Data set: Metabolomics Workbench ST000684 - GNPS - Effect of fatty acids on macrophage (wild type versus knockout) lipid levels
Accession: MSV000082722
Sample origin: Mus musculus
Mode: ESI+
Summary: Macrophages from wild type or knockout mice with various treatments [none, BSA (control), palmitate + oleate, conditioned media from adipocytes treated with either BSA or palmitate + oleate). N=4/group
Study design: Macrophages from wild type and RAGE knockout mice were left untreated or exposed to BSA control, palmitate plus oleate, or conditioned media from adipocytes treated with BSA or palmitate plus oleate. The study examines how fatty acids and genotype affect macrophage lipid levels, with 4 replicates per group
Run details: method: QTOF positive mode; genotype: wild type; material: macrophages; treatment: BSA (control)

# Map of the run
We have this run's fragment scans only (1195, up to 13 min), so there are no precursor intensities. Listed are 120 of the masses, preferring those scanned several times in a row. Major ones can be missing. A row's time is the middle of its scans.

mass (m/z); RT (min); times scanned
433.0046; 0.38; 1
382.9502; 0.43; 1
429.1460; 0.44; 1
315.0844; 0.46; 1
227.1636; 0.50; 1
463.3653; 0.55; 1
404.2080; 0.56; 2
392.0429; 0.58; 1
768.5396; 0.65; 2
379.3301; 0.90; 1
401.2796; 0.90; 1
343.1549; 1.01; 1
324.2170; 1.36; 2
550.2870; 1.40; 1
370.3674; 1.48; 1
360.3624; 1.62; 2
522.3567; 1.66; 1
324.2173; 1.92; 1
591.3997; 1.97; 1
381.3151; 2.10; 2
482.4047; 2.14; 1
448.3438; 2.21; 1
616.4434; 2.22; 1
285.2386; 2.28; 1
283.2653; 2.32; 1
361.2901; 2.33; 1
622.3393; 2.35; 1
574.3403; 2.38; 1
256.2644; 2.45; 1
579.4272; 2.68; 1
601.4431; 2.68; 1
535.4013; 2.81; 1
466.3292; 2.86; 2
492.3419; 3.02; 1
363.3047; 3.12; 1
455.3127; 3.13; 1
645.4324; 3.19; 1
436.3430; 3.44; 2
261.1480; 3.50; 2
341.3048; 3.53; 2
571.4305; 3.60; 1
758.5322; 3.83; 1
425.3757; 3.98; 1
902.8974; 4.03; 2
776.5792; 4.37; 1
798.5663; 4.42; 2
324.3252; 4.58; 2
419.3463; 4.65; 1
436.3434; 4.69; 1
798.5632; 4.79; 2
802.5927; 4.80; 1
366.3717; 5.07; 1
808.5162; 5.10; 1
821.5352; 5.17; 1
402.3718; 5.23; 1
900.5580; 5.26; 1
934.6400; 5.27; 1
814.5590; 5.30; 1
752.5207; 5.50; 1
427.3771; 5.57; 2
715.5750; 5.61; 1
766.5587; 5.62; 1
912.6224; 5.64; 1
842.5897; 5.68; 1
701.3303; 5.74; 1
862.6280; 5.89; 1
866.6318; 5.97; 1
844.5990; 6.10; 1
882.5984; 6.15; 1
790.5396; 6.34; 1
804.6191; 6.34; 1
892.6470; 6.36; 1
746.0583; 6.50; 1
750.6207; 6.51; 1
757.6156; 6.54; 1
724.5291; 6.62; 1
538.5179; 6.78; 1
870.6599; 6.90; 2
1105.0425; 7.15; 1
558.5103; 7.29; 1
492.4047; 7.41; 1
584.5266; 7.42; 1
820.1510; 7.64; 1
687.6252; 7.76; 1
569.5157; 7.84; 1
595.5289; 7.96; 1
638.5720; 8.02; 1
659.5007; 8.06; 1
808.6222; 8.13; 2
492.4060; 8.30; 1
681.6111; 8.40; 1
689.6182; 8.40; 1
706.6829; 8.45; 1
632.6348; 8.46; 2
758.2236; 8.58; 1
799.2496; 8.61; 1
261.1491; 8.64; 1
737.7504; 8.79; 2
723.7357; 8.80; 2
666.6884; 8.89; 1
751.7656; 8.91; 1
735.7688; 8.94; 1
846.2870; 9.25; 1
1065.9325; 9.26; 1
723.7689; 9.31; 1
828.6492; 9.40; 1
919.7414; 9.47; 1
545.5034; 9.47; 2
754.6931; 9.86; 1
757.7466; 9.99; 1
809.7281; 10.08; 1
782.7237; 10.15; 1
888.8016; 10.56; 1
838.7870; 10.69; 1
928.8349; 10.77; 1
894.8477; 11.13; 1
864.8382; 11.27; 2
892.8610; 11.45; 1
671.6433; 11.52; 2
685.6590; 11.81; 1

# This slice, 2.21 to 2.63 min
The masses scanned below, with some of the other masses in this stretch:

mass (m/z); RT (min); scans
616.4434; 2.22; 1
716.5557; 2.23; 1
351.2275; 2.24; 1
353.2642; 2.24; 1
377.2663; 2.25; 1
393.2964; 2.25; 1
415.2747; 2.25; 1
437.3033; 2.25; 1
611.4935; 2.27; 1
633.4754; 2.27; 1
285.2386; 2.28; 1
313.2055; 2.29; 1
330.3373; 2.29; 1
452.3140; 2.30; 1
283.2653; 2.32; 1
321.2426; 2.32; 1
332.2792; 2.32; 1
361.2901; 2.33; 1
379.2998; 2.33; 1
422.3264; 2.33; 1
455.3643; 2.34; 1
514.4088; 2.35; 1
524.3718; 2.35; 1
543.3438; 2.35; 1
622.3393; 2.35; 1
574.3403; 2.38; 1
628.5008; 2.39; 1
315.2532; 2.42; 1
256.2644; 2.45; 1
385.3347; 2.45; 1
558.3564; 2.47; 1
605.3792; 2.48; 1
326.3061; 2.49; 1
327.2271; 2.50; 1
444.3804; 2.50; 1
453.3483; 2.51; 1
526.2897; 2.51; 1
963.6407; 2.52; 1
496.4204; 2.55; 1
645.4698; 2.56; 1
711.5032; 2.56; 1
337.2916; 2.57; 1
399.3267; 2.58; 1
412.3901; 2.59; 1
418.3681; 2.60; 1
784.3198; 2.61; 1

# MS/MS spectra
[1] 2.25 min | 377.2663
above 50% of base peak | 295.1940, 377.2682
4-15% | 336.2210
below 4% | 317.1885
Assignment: Tentative composition C21H38NaO4+. Another ion of the same compound would help confirm this.

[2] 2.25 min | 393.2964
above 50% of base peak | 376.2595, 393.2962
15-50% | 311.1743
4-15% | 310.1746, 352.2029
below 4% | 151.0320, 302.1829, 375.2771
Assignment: Tentative composition C22H42NaO4+. Another ion of the same compound would help confirm this.

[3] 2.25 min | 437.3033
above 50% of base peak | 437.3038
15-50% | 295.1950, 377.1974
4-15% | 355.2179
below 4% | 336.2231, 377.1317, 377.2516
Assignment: Tentative composition C27H42NaO3+. Another ion of the same compound would help confirm this.

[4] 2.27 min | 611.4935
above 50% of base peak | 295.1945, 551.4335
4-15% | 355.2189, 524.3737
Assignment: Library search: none. Ranked ion formulas (unconfirmed): C42H63N2O+, score 0.20.

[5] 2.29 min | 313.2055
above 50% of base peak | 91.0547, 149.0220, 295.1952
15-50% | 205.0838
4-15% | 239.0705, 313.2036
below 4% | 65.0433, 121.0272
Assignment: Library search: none. No confident formula. Losses from the precursor: H2O to 295.1952. Fragments with one fitting formula: 91.0547 C7H7+.

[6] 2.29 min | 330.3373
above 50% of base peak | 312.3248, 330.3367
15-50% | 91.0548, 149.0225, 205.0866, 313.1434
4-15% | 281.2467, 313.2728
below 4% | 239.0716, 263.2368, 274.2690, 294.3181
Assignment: Tentative composition C20H44NO2+.

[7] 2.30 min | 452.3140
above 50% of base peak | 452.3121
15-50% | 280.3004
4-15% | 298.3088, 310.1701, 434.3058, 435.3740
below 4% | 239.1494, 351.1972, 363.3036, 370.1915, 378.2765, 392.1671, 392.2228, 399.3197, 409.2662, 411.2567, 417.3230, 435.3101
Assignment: Likely formula C22H46NO6P ([M+H]+, ion C22H47NO6P+). Likely class: Glycerophospholipids.
Fragment ions:
- 452.3121: C22H47NO6P+ (precursor)
- 434.3058: C22H45NO5P+ loss of H2O
- 378.2765: C19H41NO4P+ loss of C3H6O2
- 363.3036: C20H44O3P+ loss of C2H3NO3
- 298.3088: C19H40NO+ loss of C3H7O5P
- 280.3004: C19H38N+ loss of C3H9O6P

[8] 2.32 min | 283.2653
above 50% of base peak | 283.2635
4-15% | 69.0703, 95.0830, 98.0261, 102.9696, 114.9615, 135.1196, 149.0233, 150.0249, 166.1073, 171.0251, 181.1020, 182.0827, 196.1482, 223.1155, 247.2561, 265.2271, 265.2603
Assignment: Tentative composition C18H35O2+. This scan alone may not settle the call.

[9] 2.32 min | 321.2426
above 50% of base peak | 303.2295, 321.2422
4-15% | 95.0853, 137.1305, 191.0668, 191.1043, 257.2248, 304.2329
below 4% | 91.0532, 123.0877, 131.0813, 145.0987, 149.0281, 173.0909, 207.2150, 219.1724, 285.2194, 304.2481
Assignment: Ion formula C20H33O3+; adduct and structure open. This scan alone may not settle the call.

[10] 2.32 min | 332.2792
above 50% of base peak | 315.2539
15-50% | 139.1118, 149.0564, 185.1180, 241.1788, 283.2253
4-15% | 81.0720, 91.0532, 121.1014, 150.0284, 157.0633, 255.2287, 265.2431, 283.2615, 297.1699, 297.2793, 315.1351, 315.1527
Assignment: [M+NH4]+ of C18H34O4; best candidate, uncertain: Dibutyl sebacate, CCCCOC(=O)CCCCCCCCC(=O)OCCCC. Likely class: Fatty Acyls.
Ranked candidates for C18H34O4 [M+NH4]+:
- Dibutyl sebacate, CCCCOC(=O)CCCCCCCCC(=O)OCCCC, p=0.68
- 10-octoxy-10-oxodecanoic acid, CCCCCCCCOC(=O)CCCCCCCCC(=O)O, p=0.03
- CC(C)COC(=O)CC(C)CCC(C)CC(=O)OCC(C)C (in silico), p=0.03
- not listed, p=0.26
Fragment ions:
- 315.2539: C18H35O4+ loss of NH3
- 283.2253: C17H31O3+
- 139.1118: C9H15O+
- 121.1014: C9H13+
- 91.0532: C7H7+

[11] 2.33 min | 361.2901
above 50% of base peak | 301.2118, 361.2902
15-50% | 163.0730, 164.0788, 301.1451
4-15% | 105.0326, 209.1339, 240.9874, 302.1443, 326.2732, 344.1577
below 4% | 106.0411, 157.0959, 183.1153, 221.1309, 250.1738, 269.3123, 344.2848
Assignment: Tentative composition C27H37+. Another ion of the same compound would help confirm this. Much of the strong signal is not assigned to this ion.

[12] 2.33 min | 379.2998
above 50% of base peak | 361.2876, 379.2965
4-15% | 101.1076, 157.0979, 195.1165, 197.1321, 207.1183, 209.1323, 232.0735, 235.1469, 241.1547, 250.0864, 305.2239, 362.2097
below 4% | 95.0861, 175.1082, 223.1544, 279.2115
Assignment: Tentative composition C27H39O+.
Ranked candidates for C27H38O [M+H]+:
- CC=C(C)C1=C(CCCCCc2ccccc2)C(=CC=CCC)CC(O)CC1, p=0.09
- C=C=CC=CC(CC)C1=CCC2C3CC=C4CC(O)CCC4(C)C3CCC12C, p=0.06
- Cc1ccc(C=C2CC3C4CCC5CCCCC5(C)C4CCC3(C)C2O)cc1 (in silico), p=0.04
- not listed, p=0.81
Fragment ions:
- 379.2965: C27H39O+ (precursor)
- 361.2876: C27H37+ loss of H2O
- 235.1469: C18H19+ loss of C9H20O
- 209.1323: C16H17+ loss of C11H22O
- 207.1183: C16H15+ loss of C11H24O
- 197.1321: C15H17+ loss of C12H22O
- 195.1165: C15H15+ loss of C12H24O

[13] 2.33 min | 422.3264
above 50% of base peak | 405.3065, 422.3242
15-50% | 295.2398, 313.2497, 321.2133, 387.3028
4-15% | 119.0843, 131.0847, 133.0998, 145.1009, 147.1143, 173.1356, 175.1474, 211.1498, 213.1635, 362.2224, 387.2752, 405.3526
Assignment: Ion formula C25H44NO4+; adduct and structure open. This scan alone may not settle the call.

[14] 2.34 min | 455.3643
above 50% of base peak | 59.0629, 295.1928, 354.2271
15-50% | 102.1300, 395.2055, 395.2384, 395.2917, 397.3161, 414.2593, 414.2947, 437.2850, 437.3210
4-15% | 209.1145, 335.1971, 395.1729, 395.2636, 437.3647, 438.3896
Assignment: Tentative composition C27H48N2NaO2+. Another ion of the same compound would help confirm this.

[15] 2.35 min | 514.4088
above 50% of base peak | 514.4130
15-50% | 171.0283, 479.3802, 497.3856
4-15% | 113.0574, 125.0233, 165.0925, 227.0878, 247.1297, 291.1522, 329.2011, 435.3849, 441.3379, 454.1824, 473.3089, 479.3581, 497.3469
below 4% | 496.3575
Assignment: Tentative composition C29H56NO6+. This scan alone may not settle the call.

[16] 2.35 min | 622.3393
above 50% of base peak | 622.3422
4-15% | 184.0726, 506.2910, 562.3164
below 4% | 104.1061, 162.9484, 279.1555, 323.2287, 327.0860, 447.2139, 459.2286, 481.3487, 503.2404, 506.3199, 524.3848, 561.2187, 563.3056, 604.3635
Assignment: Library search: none. No confident formula. Losses from the precursor: C2H4O2 to 562.3164. Fragments with one fitting formula: 104.1061 C5H14NO+.

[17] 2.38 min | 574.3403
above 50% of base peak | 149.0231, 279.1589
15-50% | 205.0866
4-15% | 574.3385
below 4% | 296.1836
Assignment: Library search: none. Ranked ion formulas (unconfirmed): C32H48NO8+, score 0.18.

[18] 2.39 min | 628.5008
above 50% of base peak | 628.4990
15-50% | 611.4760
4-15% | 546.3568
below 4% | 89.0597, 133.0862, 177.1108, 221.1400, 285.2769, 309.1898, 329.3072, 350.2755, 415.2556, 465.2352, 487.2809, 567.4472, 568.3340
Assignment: [M+NH4]+ of C32H66O10; a weak lead is CCCCCCCCCCCCCCOCCOCCOCCOCCOCCOCCOCCOCCOCCO or something close to it. Likely class: Organooxygen compounds.
Fragment ions:
- 628.4990: C32H70NO10+ (precursor)
- 611.4760: C32H67O10+ loss of NH3
- 415.2556: C18H39O10+
- 309.1898: C14H29O7+
- 285.2769: C18H37O2+
- 221.1400: C10H21O5+
- 133.0862: C6H13O3+
- 89.0597: C4H9O2+

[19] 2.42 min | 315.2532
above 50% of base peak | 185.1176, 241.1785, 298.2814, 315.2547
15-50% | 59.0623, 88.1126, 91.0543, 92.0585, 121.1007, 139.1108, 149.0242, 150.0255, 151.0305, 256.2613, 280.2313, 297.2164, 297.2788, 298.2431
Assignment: Ion formula C18H35O4+; adduct and structure open.

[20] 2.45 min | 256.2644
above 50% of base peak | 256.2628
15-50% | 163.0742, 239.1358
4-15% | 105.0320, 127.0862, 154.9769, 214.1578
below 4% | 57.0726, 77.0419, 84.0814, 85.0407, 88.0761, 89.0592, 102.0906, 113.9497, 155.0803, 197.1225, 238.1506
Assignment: Tentative composition C16H34NO+. Possibly formed in the source.

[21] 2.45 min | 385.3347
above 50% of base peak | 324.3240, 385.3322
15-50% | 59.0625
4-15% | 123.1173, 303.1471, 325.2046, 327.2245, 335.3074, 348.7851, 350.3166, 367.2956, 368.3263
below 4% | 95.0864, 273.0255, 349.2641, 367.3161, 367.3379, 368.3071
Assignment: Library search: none. No confident formula. Fragments with one fitting formula: 123.1173 C9H15+, 95.0864 C7H11+.

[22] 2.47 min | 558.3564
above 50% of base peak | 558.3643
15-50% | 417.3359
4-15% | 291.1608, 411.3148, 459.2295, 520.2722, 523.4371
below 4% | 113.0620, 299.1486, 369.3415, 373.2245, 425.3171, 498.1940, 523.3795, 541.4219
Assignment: Fragments are those of a lysophosphatidylethanolamine. Mass fits LPE 24:4, C29H52NO7P, as [M+H]+.
Fragment ions:
- 425.3171: C25H46O3P+ loss of C4H7NO4
- 417.3359: C27H45O3+ loss of C2H8NO4P
- 291.1608: C17H23O4+

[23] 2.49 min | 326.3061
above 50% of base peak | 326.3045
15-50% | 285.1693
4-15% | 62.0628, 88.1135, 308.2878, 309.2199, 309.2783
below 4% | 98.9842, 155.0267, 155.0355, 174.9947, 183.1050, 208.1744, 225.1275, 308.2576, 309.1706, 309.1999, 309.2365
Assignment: Ion formula C20H40NO2+; adduct and structure open.

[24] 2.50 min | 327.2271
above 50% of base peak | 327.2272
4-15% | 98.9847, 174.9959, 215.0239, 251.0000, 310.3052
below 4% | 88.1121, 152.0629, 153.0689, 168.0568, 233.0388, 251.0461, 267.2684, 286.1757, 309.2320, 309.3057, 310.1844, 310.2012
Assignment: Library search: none. No confident formula. Losses from the precursor: NH3 to 310.2012. Fragments with one fitting formula: 88.1121 C5H14N+.

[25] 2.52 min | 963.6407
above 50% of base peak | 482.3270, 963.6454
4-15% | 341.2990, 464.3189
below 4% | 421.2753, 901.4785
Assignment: Ion formula C46H97N2O14P2+; adduct and structure open. Likely class: Glycerophospholipids.

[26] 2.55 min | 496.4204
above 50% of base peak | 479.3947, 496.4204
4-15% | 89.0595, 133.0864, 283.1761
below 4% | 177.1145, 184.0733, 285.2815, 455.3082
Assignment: Likely formula C26H54O7 ([M+NH4]+, ion C26H58NO7+). Likely class: Organooxygen compounds.
Fragment ions:
- 496.4204: C26H58NO7+ (precursor)
- 479.3947: C26H55O7+ loss of NH3
- 283.1761: C12H27O7+

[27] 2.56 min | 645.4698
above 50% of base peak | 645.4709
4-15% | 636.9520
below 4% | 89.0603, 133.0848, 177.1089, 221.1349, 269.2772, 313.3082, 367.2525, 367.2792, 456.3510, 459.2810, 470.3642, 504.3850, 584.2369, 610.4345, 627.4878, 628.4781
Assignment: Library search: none. No confident formula. Losses from the precursor: H2O + NH3 to 610.4345. Fragments with one fitting formula: 89.0603 C4H9O2+.

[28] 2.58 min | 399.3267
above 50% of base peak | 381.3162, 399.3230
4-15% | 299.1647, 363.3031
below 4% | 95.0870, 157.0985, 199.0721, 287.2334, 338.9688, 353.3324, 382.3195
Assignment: Ion formula C27H43O2+; adduct and structure open. Likely class: Steroids and steroid derivatives. Possibly formed in the source.
Fragment ions:
- 399.3230: C27H43O2+ (precursor)
- 381.3162: C27H41O+ loss of H2O
- 363.3031: C27H39+ loss of 2 H2O

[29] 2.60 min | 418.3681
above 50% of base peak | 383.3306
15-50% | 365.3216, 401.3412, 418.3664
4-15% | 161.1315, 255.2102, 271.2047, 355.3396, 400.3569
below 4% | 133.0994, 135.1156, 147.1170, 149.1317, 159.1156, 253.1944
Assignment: Ion formula C27H48NO2+; adduct and structure open. Likely class: Steroids and steroid derivatives.
Fragment ions:
- 418.3664: C27H48NO2+ (precursor)
- 401.3412: C27H45O2+ loss of NH3
- 400.3569: C27H46NO+ loss of H2O
- 383.3306: C27H43O+ loss of H2O + NH3
- 365.3216: C27H41+ loss of 2 H2O + NH3
- 161.1315: C12H17+

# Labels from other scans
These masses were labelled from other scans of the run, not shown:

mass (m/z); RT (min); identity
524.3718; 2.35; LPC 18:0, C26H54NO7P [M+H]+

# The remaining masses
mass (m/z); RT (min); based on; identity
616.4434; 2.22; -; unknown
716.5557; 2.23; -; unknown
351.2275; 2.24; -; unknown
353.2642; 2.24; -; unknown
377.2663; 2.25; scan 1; tentatively C21H38NaO4+
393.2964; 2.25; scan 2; tentatively C22H42NaO4+
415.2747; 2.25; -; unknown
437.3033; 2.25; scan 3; tentatively C27H42NaO3+
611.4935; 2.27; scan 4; unknown
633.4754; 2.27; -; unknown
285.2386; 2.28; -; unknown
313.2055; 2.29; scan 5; unknown
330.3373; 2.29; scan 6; tentatively C20H44NO2+
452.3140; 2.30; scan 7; probably C22H46NO6P [M+H]+
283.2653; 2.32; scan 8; tentatively C18H35O2+
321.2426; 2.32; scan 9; probably C20H33O3+
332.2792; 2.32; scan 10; tentatively Dibutyl sebacate, C18H34O4 [M+NH4]+, usually a lab contaminant
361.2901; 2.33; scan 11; tentatively C27H37+ (the spectrum may be mixed)
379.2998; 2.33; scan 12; tentatively C27H39O+
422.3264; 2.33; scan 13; probably C25H44NO4+
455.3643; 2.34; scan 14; tentatively C27H48N2NaO2+
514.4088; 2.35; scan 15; tentatively C29H56NO6+
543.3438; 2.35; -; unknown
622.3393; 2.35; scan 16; unknown
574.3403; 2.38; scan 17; unknown
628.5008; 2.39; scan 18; tentatively CCCCCCCCCCCCCCOCCOCCOCCOCCOCCOCCOCCOCCOCCO or an isomer, C32H66O10 [M+NH4]+, usually a lab contaminant
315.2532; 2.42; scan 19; probably C18H35O4+
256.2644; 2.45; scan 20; tentatively C16H34NO+
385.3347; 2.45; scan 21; unknown
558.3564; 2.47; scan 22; LPE 24:4, C29H52NO7P [M+H]+
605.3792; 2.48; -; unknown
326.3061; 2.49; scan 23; probably C20H40NO2+
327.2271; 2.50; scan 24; unknown
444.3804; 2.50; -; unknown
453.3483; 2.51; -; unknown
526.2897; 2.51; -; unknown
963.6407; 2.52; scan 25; C46H97N2O14P2+
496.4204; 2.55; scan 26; probably C26H54O7 [M+NH4]+
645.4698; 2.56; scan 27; unknown
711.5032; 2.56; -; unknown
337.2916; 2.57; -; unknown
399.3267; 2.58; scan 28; C27H43O2+
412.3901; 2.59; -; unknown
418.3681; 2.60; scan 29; C27H48NO2+
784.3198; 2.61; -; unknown